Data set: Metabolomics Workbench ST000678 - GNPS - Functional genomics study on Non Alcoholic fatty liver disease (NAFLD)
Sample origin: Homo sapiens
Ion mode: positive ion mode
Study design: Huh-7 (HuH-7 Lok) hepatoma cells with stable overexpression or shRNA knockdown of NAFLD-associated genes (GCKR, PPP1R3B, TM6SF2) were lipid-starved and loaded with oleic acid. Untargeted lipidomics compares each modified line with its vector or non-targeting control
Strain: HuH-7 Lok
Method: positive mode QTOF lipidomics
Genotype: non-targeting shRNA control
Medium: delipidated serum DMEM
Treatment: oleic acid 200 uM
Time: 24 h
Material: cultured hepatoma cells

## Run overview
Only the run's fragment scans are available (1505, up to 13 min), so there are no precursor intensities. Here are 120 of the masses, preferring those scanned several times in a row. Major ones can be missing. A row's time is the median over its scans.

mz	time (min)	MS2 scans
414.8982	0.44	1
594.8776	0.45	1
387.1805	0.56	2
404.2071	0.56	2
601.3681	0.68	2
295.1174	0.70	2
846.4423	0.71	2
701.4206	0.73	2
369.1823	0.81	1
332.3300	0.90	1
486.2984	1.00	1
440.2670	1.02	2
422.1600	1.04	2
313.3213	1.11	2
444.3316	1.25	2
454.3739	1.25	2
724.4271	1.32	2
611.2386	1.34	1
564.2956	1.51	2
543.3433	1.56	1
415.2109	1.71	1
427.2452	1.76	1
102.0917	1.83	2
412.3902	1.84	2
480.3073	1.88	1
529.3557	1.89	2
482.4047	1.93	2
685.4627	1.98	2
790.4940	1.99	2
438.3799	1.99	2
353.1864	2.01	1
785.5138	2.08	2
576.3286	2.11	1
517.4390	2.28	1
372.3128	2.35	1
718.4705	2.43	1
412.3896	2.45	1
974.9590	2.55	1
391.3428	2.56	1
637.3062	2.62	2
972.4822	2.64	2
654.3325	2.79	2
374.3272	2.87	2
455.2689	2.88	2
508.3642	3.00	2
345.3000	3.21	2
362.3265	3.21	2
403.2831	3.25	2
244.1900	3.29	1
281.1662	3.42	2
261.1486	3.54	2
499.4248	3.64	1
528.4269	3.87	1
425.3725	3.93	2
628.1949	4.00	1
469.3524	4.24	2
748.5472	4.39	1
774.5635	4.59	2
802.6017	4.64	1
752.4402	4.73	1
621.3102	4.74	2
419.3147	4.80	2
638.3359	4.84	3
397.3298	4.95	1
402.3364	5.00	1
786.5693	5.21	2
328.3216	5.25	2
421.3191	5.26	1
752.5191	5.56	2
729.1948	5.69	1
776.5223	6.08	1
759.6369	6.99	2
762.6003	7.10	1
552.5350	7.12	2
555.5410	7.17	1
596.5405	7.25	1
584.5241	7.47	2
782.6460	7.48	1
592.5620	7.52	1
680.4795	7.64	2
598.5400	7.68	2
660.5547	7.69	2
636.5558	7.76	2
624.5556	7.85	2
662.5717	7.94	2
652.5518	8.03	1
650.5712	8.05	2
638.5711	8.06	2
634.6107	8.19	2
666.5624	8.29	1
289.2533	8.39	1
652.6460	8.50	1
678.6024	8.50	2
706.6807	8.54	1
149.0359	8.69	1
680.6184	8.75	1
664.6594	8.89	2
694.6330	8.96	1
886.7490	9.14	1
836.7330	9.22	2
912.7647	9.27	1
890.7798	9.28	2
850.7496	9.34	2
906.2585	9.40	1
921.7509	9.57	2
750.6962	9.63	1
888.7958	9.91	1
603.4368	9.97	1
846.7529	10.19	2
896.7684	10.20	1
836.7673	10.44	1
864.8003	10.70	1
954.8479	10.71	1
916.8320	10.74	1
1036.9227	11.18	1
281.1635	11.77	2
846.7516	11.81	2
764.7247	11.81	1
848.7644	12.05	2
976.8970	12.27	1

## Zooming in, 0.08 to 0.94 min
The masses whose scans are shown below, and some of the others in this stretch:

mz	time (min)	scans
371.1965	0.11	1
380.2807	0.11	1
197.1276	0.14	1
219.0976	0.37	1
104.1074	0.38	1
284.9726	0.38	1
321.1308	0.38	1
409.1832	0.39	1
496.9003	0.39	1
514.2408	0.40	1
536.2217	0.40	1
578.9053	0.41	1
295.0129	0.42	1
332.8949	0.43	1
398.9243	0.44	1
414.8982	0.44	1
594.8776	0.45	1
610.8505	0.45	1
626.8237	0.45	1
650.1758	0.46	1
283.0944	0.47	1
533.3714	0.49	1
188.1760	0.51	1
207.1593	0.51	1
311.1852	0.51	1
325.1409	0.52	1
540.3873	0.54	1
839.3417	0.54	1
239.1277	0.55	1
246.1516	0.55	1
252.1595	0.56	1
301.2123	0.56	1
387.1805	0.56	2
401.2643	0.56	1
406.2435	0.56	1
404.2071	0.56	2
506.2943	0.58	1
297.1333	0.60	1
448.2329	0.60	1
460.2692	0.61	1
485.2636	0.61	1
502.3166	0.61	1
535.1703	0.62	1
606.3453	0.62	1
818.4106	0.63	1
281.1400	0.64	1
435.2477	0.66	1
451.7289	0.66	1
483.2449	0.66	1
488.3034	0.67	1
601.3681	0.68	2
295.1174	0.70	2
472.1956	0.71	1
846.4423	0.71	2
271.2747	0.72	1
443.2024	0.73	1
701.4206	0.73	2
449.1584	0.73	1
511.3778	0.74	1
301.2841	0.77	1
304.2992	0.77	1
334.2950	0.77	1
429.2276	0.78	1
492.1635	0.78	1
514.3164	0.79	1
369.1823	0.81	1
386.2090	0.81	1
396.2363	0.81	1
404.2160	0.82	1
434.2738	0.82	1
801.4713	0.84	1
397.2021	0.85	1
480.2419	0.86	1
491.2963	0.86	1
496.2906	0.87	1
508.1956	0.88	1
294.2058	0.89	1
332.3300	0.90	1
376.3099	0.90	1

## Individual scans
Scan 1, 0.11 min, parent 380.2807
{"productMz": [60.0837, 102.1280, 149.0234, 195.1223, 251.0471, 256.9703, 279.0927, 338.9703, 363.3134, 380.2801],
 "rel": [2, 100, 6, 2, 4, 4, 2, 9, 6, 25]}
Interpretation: Ranked ion formulas (unconfirmed): C22H38NO4+, score 0.29. Fragments with one fitting formula: 102.1280 C6H16N+.

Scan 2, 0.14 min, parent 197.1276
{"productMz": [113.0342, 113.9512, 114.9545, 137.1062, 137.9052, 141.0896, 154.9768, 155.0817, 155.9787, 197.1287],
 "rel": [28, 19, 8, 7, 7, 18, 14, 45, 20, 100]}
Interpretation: Tentative composition C10H17N2O2+. This scan alone may not settle the call.

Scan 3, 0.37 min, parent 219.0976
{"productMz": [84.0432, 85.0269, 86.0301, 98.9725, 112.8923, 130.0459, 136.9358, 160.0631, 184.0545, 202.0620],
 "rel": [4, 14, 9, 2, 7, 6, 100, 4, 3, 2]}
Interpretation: Tentative composition C8H15N2O5+. This spectrum alone may not be enough to confirm it.

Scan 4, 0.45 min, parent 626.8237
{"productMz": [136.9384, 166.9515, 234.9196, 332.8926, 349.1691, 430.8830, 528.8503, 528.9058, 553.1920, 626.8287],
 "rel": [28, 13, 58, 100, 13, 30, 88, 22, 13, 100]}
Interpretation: Reads as inorganic or metal-containing ion. (p = 0.80)

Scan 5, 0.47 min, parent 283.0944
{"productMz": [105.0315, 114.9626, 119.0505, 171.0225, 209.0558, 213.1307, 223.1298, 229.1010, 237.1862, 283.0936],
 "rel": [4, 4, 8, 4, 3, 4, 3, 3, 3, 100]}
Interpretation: No confident match or formula.

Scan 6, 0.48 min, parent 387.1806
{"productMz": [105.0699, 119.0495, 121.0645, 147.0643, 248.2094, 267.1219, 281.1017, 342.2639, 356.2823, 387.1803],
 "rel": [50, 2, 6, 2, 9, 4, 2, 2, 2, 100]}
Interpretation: Ion C22H27O6+, likely [M+H]+ of C22H26O6; structure open. (p = 0.87).
Annotated peaks: 105.0699 C8H9+ | 121.0645 C8H9O+ | 267.1219 C14H19O5+ | 281.1017 C14H17O6+ | 387.1803 C22H27O6+ (precursor)
Ranked candidates for C22H26O6 [M+H]+: Cc1ccc(C2OC3COC(c4ccc(C)cc4)OC3C(C(O)CO)O2)cc1: 51% | Cc1ccc(C2OCC(C3OC(c4ccc(C)cc4)OC3C(O)CO)O2)cc1: 5% | Cc1ccc(C2OCC(C(O)C(O)C3COC(c4ccc(C)cc4)O3)O2)cc1: 4% | other: 40%

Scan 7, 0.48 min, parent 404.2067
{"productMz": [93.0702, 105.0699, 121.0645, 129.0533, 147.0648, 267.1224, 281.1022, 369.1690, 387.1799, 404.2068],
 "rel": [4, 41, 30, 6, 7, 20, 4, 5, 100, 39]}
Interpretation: Elutes with scan 6, and together they fit one molecule, C22H26O6, as [M+H]+ there and [M+NH4]+ here. So this ion is probably C22H30NO6+.
Annotated peaks: 105.0699 C8H9+ | 121.0645 C8H9O+ | 147.0648 C6H11O4+ | 267.1224 C14H19O5+ | 281.1022 C14H17O6+ | 369.1690 C22H25O5+ (H2O + NH3 lost) | 387.1799 C22H27O6+ (NH3 lost) | 404.2068 C22H30NO6+ (precursor)
Ranked candidates for C22H26O6 [M+NH4]+: Cc1ccc(C2OC3COC(c4ccc(C)cc4)OC3C(C(O)CO)O2)cc1: 47% | Cc1cccc(C2OC3COC(c4cccc(C)c4)OC3C(C(O)CO)O2)c1: 6% | Cc1ccccc1C1OC2COC(c3ccccc3C)OC2C(C(O)CO)O1: 5% | Cc1ccc(C2OCC(C3OC(c4ccc(C)cc4)OC3C(O)CO)O2)cc1: 4% | other: 38%

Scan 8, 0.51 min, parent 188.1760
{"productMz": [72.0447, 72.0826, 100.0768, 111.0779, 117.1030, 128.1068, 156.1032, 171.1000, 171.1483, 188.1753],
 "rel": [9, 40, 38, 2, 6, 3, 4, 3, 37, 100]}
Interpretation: C9H21N3O, seen as [M+H]+. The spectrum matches N1-Acetylspermidine, NCCCCNCCCNC(C)=O (MSI level 2).
Annotated peaks: 72.0447 C3H6NO+ | 100.0768 C5H10NO+ from *CCCNC(C)=O | 117.1030 C5H13N2O+ from *NCCCNC(C)=O | 171.1483 C9H19N2O+ (NH3 lost) | 188.1753 C9H22N3O+ (precursor)

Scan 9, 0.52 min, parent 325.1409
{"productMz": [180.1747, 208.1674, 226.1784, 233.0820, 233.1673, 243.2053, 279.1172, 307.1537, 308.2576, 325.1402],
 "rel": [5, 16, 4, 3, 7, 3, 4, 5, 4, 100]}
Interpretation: No confident match or formula.

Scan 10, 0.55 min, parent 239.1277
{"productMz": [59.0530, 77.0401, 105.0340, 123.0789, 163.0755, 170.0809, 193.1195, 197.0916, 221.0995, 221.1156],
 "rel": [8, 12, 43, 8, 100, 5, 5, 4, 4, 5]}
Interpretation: Ranked ion formulas (unconfirmed): C13H19O4+, score 0.85. Top candidate: [M+H]+ of C13H18O4. If C13H19O4+: peaks explained: 163.0755 C10H11O2+, 105.0340 C7H5O+.

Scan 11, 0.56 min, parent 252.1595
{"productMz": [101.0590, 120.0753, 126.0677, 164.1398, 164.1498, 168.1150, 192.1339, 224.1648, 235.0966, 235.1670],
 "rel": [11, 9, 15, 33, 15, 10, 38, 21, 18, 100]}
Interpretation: Tentative composition C14H22NO3+.

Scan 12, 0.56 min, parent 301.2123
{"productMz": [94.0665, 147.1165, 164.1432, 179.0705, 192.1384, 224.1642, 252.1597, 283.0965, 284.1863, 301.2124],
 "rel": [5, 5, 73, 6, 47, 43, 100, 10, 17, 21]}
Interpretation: Ion C15H29N2O4+, likely [M+NH4]+ of C15H25NO4; structure open. (p = 0.96).
Annotated peaks: 147.1165 C11H15+ | 164.1432 C11H18N+ | 192.1384 C12H18NO+ | 224.1642 C13H22NO2+ (C2H7NO2 lost) | 252.1597 C14H22NO3+ | 284.1863 C15H26NO4+ (NH3 lost) | 301.2124 C15H29N2O4+ (precursor)
Ranked candidates for C15H25NO4 [M+NH4]+: methyl 2-(3-acetyloxyimino-2-pentylcyclopentyl)acetate, CCCCCC1C(=NOC(C)=O)CCC1CC(=O)OC: 13% | other: 87%

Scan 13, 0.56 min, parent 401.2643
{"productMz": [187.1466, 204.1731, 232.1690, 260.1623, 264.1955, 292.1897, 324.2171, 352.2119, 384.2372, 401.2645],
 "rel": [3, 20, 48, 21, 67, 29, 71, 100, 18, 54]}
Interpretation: Ranked ion formulas (unconfirmed): C20H37N2O6+, score 0.89. If C20H37N2O6+: fragments: 384.2372 C20H34NO6+, 352.2119 C19H30NO5+, 324.2171 C18H30NO4+, 292.1897 C17H26NO3+, 264.1955 C16H26NO2+. Losses from the precursor: NH3 to 384.2372.

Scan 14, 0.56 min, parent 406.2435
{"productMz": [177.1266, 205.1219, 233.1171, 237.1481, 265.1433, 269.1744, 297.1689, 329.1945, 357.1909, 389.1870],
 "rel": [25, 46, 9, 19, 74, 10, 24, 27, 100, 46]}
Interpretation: Ion C19H36NO8+, likely [M+NH4]+ of C19H32O8; structure open. (p = 0.93).
Annotated peaks: 177.1266 C12H17O+ | 205.1219 C13H17O2+ | 269.1744 C15H25O4+ | 297.1689 C16H25O5+ | 329.1945 C17H29O6+ (C2H7NO2 lost) | 357.1909 C18H29O7+

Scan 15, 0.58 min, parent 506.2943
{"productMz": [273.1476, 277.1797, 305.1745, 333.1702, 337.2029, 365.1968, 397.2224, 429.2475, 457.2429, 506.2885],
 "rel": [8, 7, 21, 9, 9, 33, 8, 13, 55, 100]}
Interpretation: No annotation.

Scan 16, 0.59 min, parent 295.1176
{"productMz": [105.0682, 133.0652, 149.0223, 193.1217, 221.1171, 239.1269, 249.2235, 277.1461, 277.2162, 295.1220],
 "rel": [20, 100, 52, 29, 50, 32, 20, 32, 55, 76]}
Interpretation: Losses from the precursor: C2H2O3 to 221.1171, C6H10O5 to 133.0652.

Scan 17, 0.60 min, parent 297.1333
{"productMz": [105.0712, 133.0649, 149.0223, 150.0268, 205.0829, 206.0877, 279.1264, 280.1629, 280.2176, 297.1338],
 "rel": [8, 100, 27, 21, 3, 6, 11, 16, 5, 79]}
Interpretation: Ion C15H21O6+, likely [M+H]+ of C15H20O6; structure open. (p = 0.94).
Annotated peaks: 133.0649 C9H9O+ | 149.0223 C8H5O3+ | 297.1338 C15H21O6+ (precursor)

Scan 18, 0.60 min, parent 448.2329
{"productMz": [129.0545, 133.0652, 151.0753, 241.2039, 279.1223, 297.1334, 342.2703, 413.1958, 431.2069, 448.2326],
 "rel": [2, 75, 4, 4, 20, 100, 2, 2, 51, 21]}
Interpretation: Ion C24H34NO7+, likely [M+NH4]+ of C24H30O7; structure open. (p = 0.97).
Annotated peaks: 133.0652 C9H9O+ | 279.1223 C15H19O5+ | 297.1334 C15H21O6+ | 431.2069 C24H31O7+ (NH3 lost) | 448.2326 C24H34NO7+ (precursor)

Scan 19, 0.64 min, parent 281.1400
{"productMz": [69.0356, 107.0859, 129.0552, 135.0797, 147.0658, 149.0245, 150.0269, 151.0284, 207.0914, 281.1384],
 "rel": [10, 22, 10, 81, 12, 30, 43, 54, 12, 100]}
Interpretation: Fragments with one fitting formula: 129.0552 C6H9O3+, 107.0859 C8H11+.

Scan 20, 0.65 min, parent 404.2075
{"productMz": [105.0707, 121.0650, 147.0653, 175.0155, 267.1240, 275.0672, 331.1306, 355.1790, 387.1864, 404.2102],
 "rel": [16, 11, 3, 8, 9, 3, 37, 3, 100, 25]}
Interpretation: Elutes with scan 6, and the two masses fit one molecule, C22H26O6, as [M+H]+ there and [M+NH4]+ here. So this ion is probably C22H30NO6+.

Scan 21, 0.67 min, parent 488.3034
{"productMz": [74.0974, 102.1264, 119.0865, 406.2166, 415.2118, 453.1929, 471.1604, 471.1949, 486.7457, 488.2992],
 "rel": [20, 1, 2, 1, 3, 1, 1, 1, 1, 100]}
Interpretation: Fragments with one fitting formula: 119.0865 C9H11+, 74.0974 C4H12N+.

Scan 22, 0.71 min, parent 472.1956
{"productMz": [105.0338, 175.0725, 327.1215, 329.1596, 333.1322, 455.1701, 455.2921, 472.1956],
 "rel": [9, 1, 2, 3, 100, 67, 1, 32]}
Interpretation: Tentative composition C25H30NO8+. (p = 0.74).
Annotated peaks: 105.0338 C7H5O+ | 333.1322 C18H21O6+ | 455.1701 C25H27O8+ (NH3 lost) | 472.1956 C25H30NO8+ (precursor)

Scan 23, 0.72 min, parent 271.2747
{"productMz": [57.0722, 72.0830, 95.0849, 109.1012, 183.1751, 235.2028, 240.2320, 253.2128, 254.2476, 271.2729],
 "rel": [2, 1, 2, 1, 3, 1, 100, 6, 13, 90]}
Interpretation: Ion C16H35N2O+, likely [M+H]+ of C16H34N2O; structure open. (p = 0.98).
Annotated peaks: 240.2320 C15H30NO+ (CH5N lost) | 254.2476 C16H32NO+ (NH3 lost) | 271.2729 C16H35N2O+ (precursor)

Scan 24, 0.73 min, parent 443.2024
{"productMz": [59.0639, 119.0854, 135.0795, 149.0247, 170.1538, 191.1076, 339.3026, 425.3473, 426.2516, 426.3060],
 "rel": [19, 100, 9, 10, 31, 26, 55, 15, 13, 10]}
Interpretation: Fragments with one fitting formula: 119.0854 C9H11+.

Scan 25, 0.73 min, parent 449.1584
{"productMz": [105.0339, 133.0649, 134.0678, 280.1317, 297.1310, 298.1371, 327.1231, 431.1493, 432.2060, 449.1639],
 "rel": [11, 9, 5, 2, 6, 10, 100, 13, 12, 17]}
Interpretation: Ranked ion formulas (unconfirmed): C18H29N2O9S+, score 0.27. Losses from the precursor: H2O to 431.1493.

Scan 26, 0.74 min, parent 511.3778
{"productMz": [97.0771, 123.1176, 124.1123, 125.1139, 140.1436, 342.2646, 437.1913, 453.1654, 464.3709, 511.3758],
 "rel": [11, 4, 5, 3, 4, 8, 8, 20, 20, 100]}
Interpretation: Fragments with one fitting formula: 140.1436 C9H18N+, 124.1123 C8H14N+, 123.1176 C9H15+, 97.0771 C5H9N2+.

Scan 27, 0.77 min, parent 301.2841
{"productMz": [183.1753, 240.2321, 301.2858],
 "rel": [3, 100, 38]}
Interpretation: Composition C17H37N2O2+; not identified further. (p = 0.96).
Annotated peaks: 240.2321 C15H30NO+ (C2H7NO lost) | 301.2858 C17H37N2O2+ (precursor)
Ranked candidates for C17H36N2O2 [M+H]+: lauramidopropyl dimethylamine oxide, CCCCCCCCCCCC(=O)NCCC[N+](C)(C)[O-]: 22% | N-[3-(2-hydroxyethylamino)propyl]dodecanamide, CCCCCCCCCCCC(=O)NCCCNCCO: 4% | other: 74%

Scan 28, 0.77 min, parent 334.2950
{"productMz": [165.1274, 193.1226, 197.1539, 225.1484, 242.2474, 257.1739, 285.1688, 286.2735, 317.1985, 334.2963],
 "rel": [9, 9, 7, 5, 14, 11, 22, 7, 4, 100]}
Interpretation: Not annotated.

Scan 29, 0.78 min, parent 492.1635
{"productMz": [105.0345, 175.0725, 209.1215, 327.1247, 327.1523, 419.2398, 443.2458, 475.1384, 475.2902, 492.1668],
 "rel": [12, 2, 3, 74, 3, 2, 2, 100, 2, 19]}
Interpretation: Ranked ion formulas (unconfirmed): C19H30N3O10S+, score 0.16. Losses from the precursor: NH3 to 475.1384.

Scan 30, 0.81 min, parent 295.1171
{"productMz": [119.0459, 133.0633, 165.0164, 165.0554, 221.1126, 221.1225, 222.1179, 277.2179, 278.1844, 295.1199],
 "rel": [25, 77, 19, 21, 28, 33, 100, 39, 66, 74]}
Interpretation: Tentative composition C15H19O6+. This scan alone may not settle the call.

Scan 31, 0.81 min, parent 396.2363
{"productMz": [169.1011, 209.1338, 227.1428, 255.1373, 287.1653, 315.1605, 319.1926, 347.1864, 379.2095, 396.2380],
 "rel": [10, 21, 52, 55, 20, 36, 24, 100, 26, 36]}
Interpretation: Losses from the precursor: NH3 to 379.2095. Fragments with one fitting formula: 169.1011 C13H13+.

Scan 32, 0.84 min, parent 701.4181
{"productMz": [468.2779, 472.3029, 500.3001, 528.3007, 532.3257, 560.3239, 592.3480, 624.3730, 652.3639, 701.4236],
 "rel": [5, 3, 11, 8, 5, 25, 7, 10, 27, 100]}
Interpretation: Unassigned.

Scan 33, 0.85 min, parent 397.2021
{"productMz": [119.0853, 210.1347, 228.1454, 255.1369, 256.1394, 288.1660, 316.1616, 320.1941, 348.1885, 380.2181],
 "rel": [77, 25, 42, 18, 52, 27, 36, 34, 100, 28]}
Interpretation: Tentative composition C24H29O5+. This scan alone may not settle the call.

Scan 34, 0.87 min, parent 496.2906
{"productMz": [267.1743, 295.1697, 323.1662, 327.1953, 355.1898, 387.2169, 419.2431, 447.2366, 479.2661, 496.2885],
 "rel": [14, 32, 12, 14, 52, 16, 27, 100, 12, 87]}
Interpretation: Tentative composition C26H42NO8+. (p = 0.51).
Annotated peaks: 267.1743 C19H23O+ | 387.2169 C23H31O5+ | 419.2431 C24H35O6+ (C2H7NO2 lost) | 447.2366 C25H35O7+ | 479.2661 C26H39O8+ (NH3 lost) | 496.2885 C26H42NO8+ (precursor)

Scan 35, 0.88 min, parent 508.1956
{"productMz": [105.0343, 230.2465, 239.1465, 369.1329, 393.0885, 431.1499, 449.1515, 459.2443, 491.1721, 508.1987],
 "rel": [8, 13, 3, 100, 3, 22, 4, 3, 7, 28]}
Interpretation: Ranked ion formulas (unconfirmed): C20H34N3O10S+, score 0.50; C25H34NO8S+, score 0.10.

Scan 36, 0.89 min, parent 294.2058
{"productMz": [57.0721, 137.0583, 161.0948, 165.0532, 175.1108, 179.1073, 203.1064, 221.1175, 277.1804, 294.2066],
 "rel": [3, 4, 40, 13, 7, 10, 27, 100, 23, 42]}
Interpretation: Composition C17H28NO3+; not identified further. (p = 1.00).
Annotated peaks: 175.1108 C12H15O+ | 179.1073 C11H15O2+ | 221.1175 C13H17O3+ (C4H11N lost) | 277.1804 C17H25O3+ (NH3 lost) | 294.2066 C17H28NO3+ (precursor)

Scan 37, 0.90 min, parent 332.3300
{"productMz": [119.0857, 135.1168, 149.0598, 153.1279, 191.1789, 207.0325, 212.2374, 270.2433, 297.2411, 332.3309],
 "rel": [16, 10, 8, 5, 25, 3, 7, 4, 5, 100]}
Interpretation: Composition C23H42N+; not identified further. (p = 0.98).
Annotated peaks: 119.0857 C9H11+ | 135.1168 C10H15+ | 191.1789 C14H23+ | 212.2374 C14H30N+ | 332.3309 C23H42N+ (precursor)

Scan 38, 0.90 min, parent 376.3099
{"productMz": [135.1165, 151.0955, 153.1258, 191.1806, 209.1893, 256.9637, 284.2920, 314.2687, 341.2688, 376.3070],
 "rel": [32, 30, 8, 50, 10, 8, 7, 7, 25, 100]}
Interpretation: Fragments with one fitting formula: 135.1165 C10H15+.

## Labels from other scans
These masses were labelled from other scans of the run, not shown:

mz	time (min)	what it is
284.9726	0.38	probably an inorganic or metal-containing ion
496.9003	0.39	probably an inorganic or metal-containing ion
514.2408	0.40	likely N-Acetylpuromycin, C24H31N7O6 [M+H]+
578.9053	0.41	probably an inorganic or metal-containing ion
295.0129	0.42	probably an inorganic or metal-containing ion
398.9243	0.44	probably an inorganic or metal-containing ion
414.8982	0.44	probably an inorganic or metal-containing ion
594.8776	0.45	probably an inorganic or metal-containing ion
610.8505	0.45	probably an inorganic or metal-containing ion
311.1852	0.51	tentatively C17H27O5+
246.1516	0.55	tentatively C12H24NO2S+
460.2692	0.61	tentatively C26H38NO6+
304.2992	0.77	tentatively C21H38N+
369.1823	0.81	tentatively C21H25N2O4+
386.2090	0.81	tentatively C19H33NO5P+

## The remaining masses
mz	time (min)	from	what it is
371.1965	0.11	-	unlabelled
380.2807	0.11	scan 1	unlabelled
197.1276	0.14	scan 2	tentatively C10H17N2O2+
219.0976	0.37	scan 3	tentatively C8H15N2O5+
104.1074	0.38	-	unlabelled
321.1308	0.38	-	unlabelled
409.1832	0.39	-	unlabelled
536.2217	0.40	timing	probably [M+Na]+ of the molecule that gives 514.2408 (likely N-Acetylpuromycin)
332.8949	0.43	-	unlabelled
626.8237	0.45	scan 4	probably an inorganic or metal-containing ion
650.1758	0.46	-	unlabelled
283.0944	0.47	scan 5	unlabelled
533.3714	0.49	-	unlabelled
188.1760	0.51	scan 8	putatively N1-Acetylspermidine, C9H21N3O [M+H]+
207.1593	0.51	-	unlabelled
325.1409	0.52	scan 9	unlabelled
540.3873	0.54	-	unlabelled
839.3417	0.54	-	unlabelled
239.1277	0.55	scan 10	unlabelled
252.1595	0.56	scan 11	tentatively C14H22NO3+
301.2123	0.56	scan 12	probably C15H25NO4 [M+NH4]+
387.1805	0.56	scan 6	probably C22H26O6 [M+H]+
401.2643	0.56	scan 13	unlabelled
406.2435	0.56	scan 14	probably C19H32O8 [M+NH4]+
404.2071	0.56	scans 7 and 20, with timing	probably [M+NH4]+ of the molecule that gives 387.1805 (C22H26O6)
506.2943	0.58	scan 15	unlabelled
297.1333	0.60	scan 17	probably C15H20O6 [M+H]+
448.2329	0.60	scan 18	probably C24H30O7 [M+NH4]+
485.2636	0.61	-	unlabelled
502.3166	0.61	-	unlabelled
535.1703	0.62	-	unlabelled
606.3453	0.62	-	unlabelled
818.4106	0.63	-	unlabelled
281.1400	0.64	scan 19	unlabelled
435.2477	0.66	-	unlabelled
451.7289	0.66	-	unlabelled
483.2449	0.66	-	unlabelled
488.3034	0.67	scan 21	unlabelled
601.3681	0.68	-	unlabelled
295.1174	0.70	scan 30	tentatively C15H19O6+
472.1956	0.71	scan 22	tentatively C25H30NO8+
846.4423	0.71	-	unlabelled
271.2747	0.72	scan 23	probably C16H34N2O [M+H]+
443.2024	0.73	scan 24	unlabelled
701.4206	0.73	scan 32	unlabelled
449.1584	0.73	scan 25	unlabelled
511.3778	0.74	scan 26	unlabelled
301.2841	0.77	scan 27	C17H37N2O2+
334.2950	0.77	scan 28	unlabelled
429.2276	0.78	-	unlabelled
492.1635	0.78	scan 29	unlabelled
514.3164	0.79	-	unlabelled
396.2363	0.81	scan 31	unlabelled
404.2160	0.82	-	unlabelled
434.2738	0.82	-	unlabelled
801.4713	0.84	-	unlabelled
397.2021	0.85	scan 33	tentatively C24H29O5+
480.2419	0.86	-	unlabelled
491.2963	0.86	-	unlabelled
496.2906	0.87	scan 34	tentatively C26H42NO8+
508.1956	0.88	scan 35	unlabelled
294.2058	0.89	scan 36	C17H28NO3+
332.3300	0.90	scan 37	C23H42N+
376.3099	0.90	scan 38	unlabelled

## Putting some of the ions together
- At 0.40 min, 2 masses probably come from one molecule, likely N-Acetylpuromycin (C24H31N7O6): 514.2408 [M+H]+ and 536.2217 [M+Na]+.
- At 0.56 min, 2 masses probably come from one molecule, C22H26O6: 387.1805 [M+H]+ and 404.2071 [M+NH4]+.